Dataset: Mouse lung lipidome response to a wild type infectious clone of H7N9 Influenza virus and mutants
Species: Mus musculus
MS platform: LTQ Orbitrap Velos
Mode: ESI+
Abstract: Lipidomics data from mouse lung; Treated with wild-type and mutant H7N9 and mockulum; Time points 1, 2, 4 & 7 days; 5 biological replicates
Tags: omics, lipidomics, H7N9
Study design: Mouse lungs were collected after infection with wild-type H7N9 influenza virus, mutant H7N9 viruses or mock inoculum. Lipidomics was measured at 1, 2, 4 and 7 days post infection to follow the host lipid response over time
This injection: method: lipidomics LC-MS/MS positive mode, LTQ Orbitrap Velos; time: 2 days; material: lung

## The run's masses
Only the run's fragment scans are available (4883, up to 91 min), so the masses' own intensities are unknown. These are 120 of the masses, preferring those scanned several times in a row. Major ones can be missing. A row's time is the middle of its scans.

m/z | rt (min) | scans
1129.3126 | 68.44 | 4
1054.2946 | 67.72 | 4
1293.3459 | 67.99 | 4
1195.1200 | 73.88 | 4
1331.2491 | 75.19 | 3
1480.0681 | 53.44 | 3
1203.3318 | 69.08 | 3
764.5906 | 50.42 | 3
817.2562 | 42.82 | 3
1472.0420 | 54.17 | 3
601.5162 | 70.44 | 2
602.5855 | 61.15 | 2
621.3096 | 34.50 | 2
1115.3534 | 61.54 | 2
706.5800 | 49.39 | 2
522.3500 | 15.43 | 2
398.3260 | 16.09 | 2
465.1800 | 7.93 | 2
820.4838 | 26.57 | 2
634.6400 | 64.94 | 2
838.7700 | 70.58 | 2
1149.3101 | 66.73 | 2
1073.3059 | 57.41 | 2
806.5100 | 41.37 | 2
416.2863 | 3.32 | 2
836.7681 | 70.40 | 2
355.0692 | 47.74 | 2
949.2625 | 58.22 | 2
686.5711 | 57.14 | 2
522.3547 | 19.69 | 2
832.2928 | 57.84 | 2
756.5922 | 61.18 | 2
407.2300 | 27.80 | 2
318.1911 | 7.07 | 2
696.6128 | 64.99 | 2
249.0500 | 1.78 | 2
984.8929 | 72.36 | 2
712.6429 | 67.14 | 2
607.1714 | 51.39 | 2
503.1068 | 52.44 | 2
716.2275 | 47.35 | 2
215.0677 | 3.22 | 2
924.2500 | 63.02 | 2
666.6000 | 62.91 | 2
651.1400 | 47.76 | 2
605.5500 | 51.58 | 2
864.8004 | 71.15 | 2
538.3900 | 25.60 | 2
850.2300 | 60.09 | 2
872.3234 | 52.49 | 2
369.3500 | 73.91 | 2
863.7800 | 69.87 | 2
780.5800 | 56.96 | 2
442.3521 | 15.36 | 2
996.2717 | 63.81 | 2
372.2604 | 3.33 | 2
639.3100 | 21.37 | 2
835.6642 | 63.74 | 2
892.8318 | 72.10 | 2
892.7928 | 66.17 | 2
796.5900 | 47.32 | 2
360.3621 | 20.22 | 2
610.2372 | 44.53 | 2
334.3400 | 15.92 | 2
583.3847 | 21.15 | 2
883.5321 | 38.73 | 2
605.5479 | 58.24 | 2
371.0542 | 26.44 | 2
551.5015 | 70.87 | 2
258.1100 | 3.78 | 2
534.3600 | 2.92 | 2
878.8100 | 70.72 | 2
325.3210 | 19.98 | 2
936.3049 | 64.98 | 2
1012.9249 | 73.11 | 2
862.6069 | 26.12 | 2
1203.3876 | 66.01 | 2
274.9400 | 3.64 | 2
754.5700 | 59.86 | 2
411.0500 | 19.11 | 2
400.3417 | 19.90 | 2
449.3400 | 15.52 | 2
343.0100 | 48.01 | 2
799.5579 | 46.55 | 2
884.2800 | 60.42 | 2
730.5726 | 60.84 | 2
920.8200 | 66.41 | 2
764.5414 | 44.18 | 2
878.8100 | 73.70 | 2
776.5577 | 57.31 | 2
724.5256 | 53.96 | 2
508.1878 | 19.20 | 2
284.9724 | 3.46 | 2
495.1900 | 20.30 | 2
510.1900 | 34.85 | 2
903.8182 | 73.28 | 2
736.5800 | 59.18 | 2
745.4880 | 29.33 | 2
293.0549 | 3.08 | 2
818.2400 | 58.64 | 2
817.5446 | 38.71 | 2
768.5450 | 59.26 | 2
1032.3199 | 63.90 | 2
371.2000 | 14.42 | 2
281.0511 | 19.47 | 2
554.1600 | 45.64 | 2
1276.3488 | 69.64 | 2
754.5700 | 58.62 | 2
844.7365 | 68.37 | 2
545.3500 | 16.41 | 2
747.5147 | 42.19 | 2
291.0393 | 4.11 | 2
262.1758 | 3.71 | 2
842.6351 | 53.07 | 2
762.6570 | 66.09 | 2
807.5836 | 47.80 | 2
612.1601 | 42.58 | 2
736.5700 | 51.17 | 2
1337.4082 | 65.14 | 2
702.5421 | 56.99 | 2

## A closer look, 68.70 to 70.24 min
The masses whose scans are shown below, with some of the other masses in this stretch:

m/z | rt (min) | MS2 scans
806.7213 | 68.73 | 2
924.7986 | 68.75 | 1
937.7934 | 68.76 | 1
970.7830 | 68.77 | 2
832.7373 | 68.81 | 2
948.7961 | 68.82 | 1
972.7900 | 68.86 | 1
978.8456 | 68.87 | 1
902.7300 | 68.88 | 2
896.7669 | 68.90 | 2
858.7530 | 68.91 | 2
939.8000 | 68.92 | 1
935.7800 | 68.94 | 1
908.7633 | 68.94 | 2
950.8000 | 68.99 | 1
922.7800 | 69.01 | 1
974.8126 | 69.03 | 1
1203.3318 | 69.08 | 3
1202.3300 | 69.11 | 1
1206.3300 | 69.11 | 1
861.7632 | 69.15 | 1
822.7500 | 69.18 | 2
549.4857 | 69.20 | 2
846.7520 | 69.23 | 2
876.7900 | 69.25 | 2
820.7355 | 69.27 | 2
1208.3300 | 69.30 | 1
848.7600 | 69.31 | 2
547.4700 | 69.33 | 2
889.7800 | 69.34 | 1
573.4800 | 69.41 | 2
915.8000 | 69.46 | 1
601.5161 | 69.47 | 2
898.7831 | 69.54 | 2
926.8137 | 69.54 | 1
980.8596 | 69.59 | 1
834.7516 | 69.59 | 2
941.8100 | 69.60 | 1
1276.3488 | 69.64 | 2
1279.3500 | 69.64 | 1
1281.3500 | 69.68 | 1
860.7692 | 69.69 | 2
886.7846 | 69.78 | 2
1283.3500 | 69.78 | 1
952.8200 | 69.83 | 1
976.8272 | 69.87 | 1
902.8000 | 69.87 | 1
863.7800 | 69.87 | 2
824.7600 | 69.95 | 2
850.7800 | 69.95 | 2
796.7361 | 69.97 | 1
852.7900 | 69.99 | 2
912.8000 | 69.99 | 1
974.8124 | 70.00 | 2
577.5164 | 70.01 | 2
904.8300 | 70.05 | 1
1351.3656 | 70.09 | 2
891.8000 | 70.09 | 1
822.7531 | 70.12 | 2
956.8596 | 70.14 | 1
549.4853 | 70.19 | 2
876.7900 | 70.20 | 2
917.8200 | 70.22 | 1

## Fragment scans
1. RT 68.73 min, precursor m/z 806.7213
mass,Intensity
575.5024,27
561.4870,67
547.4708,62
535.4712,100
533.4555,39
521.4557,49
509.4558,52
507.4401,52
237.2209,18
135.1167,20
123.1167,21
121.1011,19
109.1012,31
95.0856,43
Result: [M+NH4]+ of TG 47:2, C50H92O6 (rule-based lipid annotation).
Peaks: 575.5024 = C37H67O4+; 561.4870 = C36H65O4+; 547.4708 = C35H63O4+; 535.4712 = C34H63O4+; 533.4555 = C34H61O4+; 521.4557 = C33H61O4+; 509.4558 = C32H61O4+; 507.4401 = C32H59O4+; 237.2209 = C16H29O+; 135.1167 = C10H15+; 123.1167 = C9H15+; 121.1011 = C9H13+; 109.1012 = C8H13+; 95.0856 = C7H11+

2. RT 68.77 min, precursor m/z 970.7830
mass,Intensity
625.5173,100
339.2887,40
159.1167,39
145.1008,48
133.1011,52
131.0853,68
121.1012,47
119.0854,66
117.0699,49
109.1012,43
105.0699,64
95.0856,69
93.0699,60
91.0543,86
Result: triacylglycerol; TG 60:11; C63H100O6; [M+NH4]+.
Peaks: 625.5173 = C41H69O4+; 339.2887 = C21H39O3+; 159.1167 = C12H15+; 145.1008 = C11H13+; 133.1011 = C10H13+; 131.0853 = C10H11+; 121.1012 = C9H13+; 119.0854 = C9H11+; 117.0699 = C9H9+; 109.1012 = C8H13+; 105.0699 = C8H9+; 95.0856 = C7H11+; 93.0699 = C7H9+; 91.0543 = C7H7+

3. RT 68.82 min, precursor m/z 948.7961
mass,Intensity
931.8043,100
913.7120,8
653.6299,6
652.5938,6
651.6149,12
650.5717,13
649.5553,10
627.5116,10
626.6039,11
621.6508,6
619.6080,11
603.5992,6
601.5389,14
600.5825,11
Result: Ion formula probably C61H106NO6+. This scan alone may not settle the call.

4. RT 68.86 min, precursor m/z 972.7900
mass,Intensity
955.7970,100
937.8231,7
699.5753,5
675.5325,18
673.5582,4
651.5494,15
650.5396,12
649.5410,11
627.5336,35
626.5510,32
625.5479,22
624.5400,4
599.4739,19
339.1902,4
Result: Ion formula probably C63H104NO6+. What was isolated is the M+2 isotope of that ion.

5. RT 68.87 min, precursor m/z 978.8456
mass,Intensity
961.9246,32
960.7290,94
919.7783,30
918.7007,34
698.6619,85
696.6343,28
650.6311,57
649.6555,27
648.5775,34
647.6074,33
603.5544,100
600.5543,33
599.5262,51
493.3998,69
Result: Ion formula C63H112NO6+; adduct and structure open.

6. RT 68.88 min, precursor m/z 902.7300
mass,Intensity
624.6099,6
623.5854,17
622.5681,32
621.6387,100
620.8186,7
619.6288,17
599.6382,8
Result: Ion formula probably C57H98NaO6+. What was isolated is the M+1 isotope of that ion.

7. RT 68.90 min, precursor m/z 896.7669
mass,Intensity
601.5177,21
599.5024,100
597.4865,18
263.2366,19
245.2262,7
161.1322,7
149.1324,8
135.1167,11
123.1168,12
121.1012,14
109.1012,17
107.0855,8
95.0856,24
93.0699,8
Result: Level 3: TG 54:6 | C57H98O6 | [M+NH4]+.
Peaks: 601.5177 = C39H69O4+; 599.5024 = C39H67O4+; 597.4865 = C39H65O4+; 263.2366 = C18H31O+; 245.2262 = C18H29+; 161.1322 = C12H17+; 149.1324 = C11H17+; 135.1167 = C10H15+; 123.1168 = C9H15+; 121.1012 = C9H13+; 109.1012 = C8H13+; 107.0855 = C8H11+; 95.0856 = C7H11+; 93.0699 = C7H9+

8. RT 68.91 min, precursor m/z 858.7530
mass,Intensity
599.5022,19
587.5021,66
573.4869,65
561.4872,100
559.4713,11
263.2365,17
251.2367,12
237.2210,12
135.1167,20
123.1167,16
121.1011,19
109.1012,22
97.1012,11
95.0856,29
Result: Lipid: TG 51:4 (C54H96O6, [M+NH4]+).
Peaks: 599.5022 = C39H67O4+; 587.5021 = C38H67O4+; 573.4869 = C37H65O4+; 561.4872 = C36H65O4+; 559.4713 = C36H63O4+; 263.2365 = C18H31O+; 251.2367 = C17H31O+; 237.2210 = C16H29O+; 135.1167 = C10H15+; 123.1167 = C9H15+; 121.1011 = C9H13+; 109.1012 = C8H13+; 97.1012 = C7H13+; 95.0856 = C7H11+

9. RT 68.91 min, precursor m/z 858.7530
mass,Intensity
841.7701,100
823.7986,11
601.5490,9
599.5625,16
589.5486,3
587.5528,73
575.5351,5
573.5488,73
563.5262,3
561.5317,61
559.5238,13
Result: Ion formula C54H100NO6+; adduct and structure open. This scan alone may not settle the call.

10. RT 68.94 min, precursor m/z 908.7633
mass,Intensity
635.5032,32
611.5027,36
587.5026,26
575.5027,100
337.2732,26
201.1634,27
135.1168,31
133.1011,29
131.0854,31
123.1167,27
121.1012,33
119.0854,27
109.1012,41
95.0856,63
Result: Lipid: TG 55:7 (C58H98O6, [M+NH4]+).
Peaks: 635.5032 = C42H67O4+; 611.5027 = C40H67O4+; 587.5026 = C38H67O4+; 575.5027 = C37H67O4+; 337.2732 = C21H37O3+; 201.1634 = C15H21+; 135.1168 = C10H15+; 133.1011 = C10H13+; 131.0854 = C10H11+; 123.1167 = C9H15+; 121.1012 = C9H13+; 119.0854 = C9H11+; 109.1012 = C8H13+; 95.0856 = C7H11+

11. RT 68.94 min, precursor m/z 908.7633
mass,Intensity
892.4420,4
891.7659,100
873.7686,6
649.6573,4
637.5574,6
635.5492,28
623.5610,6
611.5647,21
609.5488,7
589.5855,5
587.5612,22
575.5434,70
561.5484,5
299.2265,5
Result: Ion formula C58H102NO6+; adduct and structure open. Confidence 0.97. Likely class: Glycerolipids. This scan alone may not settle the call.
Peaks: 891.7659 = C58H101NO5+•; 637.5574 = C43H73O3+; 635.5492 = C39H73NO5+•; 623.5610 = C39H75O5+; 611.5647 = C41H73NO2+•; 587.5612 = C36H75O5+; 575.5434 = C41H69N+•

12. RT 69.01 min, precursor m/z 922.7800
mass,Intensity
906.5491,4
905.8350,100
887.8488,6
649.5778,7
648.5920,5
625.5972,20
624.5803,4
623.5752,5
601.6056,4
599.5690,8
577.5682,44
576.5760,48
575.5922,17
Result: Ion formula probably C59H104NO6+. This scan alone may not settle the call.

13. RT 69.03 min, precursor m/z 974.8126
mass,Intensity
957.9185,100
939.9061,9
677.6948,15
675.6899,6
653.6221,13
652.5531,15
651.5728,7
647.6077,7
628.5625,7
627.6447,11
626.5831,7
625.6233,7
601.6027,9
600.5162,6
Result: Ion formula probably C63H108NO6+. Much of the strong signal is not assigned to this ion.

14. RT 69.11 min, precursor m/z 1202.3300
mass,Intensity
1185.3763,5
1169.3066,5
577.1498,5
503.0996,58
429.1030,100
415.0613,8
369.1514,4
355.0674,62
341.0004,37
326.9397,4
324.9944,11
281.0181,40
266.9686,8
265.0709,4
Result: Reads as siloxane background ion. This scan alone may not settle the call. Confidence 0.93.

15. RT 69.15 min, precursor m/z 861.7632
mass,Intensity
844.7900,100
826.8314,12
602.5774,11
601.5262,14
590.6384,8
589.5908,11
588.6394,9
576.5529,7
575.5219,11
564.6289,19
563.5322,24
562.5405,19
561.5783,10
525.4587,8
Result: Ion formula probably C53H101N2O6+. Another ion of the same compound would help confirm this.

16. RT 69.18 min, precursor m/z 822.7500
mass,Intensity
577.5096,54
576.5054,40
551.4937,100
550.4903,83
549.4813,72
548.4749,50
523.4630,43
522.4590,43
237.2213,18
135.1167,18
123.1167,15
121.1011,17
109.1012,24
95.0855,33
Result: Ion formula probably C51H100NO6+. This scan alone may not settle the call.

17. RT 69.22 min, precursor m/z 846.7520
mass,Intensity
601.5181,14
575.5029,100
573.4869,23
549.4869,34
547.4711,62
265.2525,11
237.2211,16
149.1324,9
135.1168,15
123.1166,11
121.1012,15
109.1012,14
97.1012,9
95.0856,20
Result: [M+NH4]+ of TG 50:3, C53H96O6 (rule-based lipid annotation).
Peaks: 601.5181 = C39H69O4+; 575.5029 = C37H67O4+; 573.4869 = C37H65O4+; 549.4869 = C35H65O4+; 547.4711 = C35H63O4+; 265.2525 = C18H33O+; 237.2211 = C16H29O+; 149.1324 = C11H17+; 135.1168 = C10H15+; 123.1166 = C9H15+; 121.1012 = C9H13+; 109.1012 = C8H13+; 97.1012 = C7H13+; 95.0856 = C7H11+

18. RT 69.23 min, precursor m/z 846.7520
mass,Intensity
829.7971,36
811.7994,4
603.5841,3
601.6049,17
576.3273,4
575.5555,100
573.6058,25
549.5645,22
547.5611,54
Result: Ion formula probably C53H100NO6+. This scan alone may not settle the call.

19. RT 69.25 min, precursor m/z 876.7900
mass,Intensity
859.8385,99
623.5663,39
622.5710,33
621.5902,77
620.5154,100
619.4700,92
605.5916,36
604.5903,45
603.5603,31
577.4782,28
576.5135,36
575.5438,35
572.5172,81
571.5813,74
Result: Ion formula probably C55H104NO6+. What was isolated is the M+2 isotope of that ion.

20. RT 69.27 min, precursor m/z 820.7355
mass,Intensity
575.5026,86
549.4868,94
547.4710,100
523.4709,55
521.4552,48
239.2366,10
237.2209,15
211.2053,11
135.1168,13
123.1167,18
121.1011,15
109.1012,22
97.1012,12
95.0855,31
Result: [M+NH4]+ of TG 48:2, C51H94O6 (rule-based lipid annotation).
Peaks: 575.5026 = C37H67O4+; 549.4868 = C35H65O4+; 547.4710 = C35H63O4+; 523.4709 = C33H63O4+; 521.4552 = C33H61O4+; 239.2366 = C16H31O+; 237.2209 = C16H29O+; 211.2053 = C14H27O+; 135.1168 = C10H15+; 123.1167 = C9H15+; 121.1011 = C9H13+; 109.1012 = C8H13+; 97.1012 = C7H13+; 95.0855 = C7H11+

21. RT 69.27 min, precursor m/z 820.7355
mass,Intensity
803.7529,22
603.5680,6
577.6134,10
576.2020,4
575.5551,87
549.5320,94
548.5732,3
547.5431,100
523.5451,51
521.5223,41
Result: Ion formula probably C51H98NO6+. This scan alone may not settle the call.

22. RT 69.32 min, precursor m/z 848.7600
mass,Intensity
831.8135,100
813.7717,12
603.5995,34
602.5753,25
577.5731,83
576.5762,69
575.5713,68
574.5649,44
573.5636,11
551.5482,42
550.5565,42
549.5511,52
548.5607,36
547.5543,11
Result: Ion formula probably C53H100NO6+. What was isolated is the M+2 isotope of that ion.

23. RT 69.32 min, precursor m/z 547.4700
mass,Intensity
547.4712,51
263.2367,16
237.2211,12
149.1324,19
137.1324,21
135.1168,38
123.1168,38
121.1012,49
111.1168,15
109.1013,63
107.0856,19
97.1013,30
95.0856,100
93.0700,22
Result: C35H63O4+; most likely C35H64O5 as [M+H-H2O]+. No structure assigned. Confidence 0.92. Likely class: Glycerolipids.
Peaks: 547.4712 = C35H63O4+ precursor; 263.2367 = C18H31O+; 237.2211 = C16H29O+; 149.1324 = C11H17+; 137.1324 = C10H17+; 135.1168 = C10H15+; 123.1168 = C9H15+; 121.1012 = C9H13+; 111.1168 = C8H15+; 109.1013 = C8H13+; 107.0856 = C8H11+; 97.1013 = C7H13+; 95.0856 = C7H11+; 93.0700 = C7H9+

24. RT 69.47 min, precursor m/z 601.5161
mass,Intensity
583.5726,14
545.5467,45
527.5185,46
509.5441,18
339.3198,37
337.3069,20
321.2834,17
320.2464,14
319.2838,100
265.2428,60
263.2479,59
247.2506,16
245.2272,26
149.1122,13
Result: Ion formula probably C39H69O4+. This scan alone may not settle the call.

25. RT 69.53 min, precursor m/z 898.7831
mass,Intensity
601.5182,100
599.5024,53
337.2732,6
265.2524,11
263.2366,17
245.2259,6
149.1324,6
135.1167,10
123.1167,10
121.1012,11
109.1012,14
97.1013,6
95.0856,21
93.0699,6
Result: Level 3: TG 54:5 | C57H100O6 | [M+NH4]+.
Peaks: 601.5182 = C39H69O4+; 599.5024 = C39H67O4+; 337.2732 = C21H37O3+; 265.2524 = C18H33O+; 263.2366 = C18H31O+; 245.2259 = C18H29+; 149.1324 = C11H17+; 135.1167 = C10H15+; 123.1167 = C9H15+; 121.1012 = C9H13+; 109.1012 = C8H13+; 97.1013 = C7H13+; 95.0856 = C7H11+; 93.0699 = C7H9+

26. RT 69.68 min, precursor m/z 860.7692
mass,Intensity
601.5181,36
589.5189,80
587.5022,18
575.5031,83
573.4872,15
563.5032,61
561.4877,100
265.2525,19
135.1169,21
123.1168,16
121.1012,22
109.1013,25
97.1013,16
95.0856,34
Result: Lipid: TG 51:3 (C54H98O6, [M+NH4]+).
Peaks: 601.5181 = C39H69O4+; 589.5189 = C38H69O4+; 587.5022 = C38H67O4+; 575.5031 = C37H67O4+; 573.4872 = C37H65O4+; 563.5032 = C36H67O4+; 561.4877 = C36H65O4+; 265.2525 = C18H33O+; 135.1169 = C10H15+; 123.1168 = C9H15+; 121.1012 = C9H13+; 109.1013 = C8H13+; 97.1013 = C7H13+; 95.0856 = C7H11+

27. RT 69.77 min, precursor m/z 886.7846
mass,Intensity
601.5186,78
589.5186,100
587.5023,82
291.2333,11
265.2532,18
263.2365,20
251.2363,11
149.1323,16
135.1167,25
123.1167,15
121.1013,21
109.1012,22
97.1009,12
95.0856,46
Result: [M+NH4]+ of TG 53:4, C56H100O6 (rule-based lipid annotation).
Peaks: 601.5186 = C39H69O4+; 589.5186 = C38H69O4+; 587.5023 = C38H67O4+; 265.2532 = C18H33O+; 263.2365 = C18H31O+; 251.2363 = C17H31O+; 149.1323 = C11H17+; 135.1167 = C10H15+; 123.1167 = C9H15+; 121.1013 = C9H13+; 109.1012 = C8H13+; 97.1009 = C7H13+; 95.0856 = C7H11+

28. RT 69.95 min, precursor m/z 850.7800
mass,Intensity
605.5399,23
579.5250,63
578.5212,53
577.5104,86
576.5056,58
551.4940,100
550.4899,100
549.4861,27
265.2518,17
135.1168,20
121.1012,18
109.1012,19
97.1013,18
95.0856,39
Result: Ion formula probably C53H102NO6+. What was isolated is the M+2 isotope of that ion.

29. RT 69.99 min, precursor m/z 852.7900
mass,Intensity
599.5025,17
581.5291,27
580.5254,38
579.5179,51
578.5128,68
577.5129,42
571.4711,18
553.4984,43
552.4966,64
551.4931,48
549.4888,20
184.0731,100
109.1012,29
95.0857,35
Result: By mass alone: 109.1012 C8H13+, 95.0857 C7H11+. No confident formula. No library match.

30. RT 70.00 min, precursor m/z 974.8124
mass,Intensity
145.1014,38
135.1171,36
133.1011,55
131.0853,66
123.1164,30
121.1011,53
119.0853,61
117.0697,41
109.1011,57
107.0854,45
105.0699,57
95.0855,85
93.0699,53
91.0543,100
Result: Ion formula probably C63H108NO6+.
Peaks: 145.1014 = C11H13+; 135.1171 = C10H15+; 133.1011 = C10H13+; 131.0853 = C10H11+; 123.1164 = C9H15+; 121.1011 = C9H13+; 119.0853 = C9H11+; 117.0697 = C9H9+; 109.1011 = C8H13+; 107.0854 = C8H11+; 105.0699 = C8H9+; 95.0855 = C7H11+; 93.0699 = C7H9+; 91.0543 = C7H7+

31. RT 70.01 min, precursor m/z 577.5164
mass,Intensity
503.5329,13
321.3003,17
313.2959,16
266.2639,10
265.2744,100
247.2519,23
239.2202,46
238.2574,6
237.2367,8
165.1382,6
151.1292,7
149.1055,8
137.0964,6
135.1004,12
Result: Ion formula probably C37H69O4+. This scan alone may not settle the call.

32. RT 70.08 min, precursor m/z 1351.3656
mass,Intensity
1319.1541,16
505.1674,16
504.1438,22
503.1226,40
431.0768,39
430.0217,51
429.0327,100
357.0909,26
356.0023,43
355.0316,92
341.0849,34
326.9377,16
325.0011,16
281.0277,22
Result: Reads as siloxane background ion. This scan alone may not settle the call. Confidence 0.93.

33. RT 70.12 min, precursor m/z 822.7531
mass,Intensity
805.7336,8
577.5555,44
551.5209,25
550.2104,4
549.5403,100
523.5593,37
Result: Ion formula C51H100NO6+; adduct and structure open. This scan alone may not settle the call.

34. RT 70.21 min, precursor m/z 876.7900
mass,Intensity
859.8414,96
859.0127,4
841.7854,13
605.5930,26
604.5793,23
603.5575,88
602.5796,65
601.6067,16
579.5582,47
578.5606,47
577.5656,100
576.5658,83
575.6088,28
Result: Ion formula probably C55H104NO6+. What was isolated is the M+2 isotope of that ion.

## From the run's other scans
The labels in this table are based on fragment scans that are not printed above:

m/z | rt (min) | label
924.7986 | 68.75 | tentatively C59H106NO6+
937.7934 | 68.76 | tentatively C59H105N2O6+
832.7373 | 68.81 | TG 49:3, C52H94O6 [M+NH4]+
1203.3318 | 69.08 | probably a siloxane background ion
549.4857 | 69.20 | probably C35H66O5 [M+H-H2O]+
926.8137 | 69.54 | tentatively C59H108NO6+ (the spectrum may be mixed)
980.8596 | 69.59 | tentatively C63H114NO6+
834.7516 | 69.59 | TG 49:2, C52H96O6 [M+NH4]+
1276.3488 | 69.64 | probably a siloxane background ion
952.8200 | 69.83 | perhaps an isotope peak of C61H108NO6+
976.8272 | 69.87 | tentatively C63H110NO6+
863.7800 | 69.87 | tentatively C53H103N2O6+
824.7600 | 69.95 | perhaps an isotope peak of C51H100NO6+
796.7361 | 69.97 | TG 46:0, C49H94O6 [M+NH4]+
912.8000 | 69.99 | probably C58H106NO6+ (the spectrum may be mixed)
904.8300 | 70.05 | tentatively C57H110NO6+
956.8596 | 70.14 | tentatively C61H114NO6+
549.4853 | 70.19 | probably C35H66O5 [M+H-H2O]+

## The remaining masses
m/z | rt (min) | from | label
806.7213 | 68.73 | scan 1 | TG 47:2, C50H92O6 [M+NH4]+
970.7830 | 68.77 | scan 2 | TG 60:11, C63H100O6 [M+NH4]+
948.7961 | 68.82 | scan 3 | tentatively C61H106NO6+
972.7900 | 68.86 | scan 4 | perhaps an isotope peak of C63H104NO6+
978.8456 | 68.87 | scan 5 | probably C63H112NO6+
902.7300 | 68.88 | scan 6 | perhaps an isotope peak of C57H98NaO6+
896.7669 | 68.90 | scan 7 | TG 54:6, C57H98O6 [M+NH4]+
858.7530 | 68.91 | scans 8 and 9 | TG 51:4, C54H96O6 [M+NH4]+
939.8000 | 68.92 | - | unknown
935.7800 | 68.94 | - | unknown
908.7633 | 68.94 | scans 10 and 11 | TG 55:7, C58H98O6 [M+NH4]+
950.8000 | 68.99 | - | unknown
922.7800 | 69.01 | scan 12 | tentatively C59H104NO6+
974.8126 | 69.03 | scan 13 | tentatively C63H108NO6+ (the spectrum may be mixed)
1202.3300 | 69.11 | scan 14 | probably a siloxane background ion
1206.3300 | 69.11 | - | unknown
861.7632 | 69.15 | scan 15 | tentatively C53H101N2O6+
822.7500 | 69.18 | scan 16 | tentatively C51H100NO6+
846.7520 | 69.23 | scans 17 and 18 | TG 50:3, C53H96O6 [M+NH4]+
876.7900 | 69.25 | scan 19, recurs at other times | perhaps an isotope peak of C55H104NO6+ (perhaps background, or a peak's tail)
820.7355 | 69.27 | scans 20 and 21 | TG 48:2, C51H94O6 [M+NH4]+
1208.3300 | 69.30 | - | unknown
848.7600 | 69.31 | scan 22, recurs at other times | perhaps an isotope peak of C53H100NO6+ (perhaps background, or a peak's tail)
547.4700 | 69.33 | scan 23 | probably C35H64O5 [M+H-H2O]+
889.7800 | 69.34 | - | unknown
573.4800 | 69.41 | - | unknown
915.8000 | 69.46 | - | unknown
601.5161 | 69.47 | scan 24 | tentatively C39H69O4+
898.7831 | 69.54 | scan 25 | TG 54:5, C57H100O6 [M+NH4]+
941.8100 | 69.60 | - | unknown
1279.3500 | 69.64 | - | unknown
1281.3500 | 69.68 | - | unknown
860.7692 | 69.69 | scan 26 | TG 51:3, C54H98O6 [M+NH4]+
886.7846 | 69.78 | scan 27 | TG 53:4, C56H100O6 [M+NH4]+
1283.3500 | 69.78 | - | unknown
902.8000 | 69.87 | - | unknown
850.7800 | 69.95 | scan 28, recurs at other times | perhaps an isotope peak of C53H102NO6+ (perhaps background, or a peak's tail)
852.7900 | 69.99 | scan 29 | unknown
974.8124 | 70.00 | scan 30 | tentatively C63H108NO6+
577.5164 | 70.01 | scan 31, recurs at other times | tentatively C37H69O4+ (perhaps background, or a peak's tail)
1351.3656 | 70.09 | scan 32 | probably a siloxane background ion
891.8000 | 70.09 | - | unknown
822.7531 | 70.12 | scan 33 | probably C51H100NO6+
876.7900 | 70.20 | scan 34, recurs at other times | perhaps an isotope peak of C55H104NO6+ (perhaps background, or a peak's tail)
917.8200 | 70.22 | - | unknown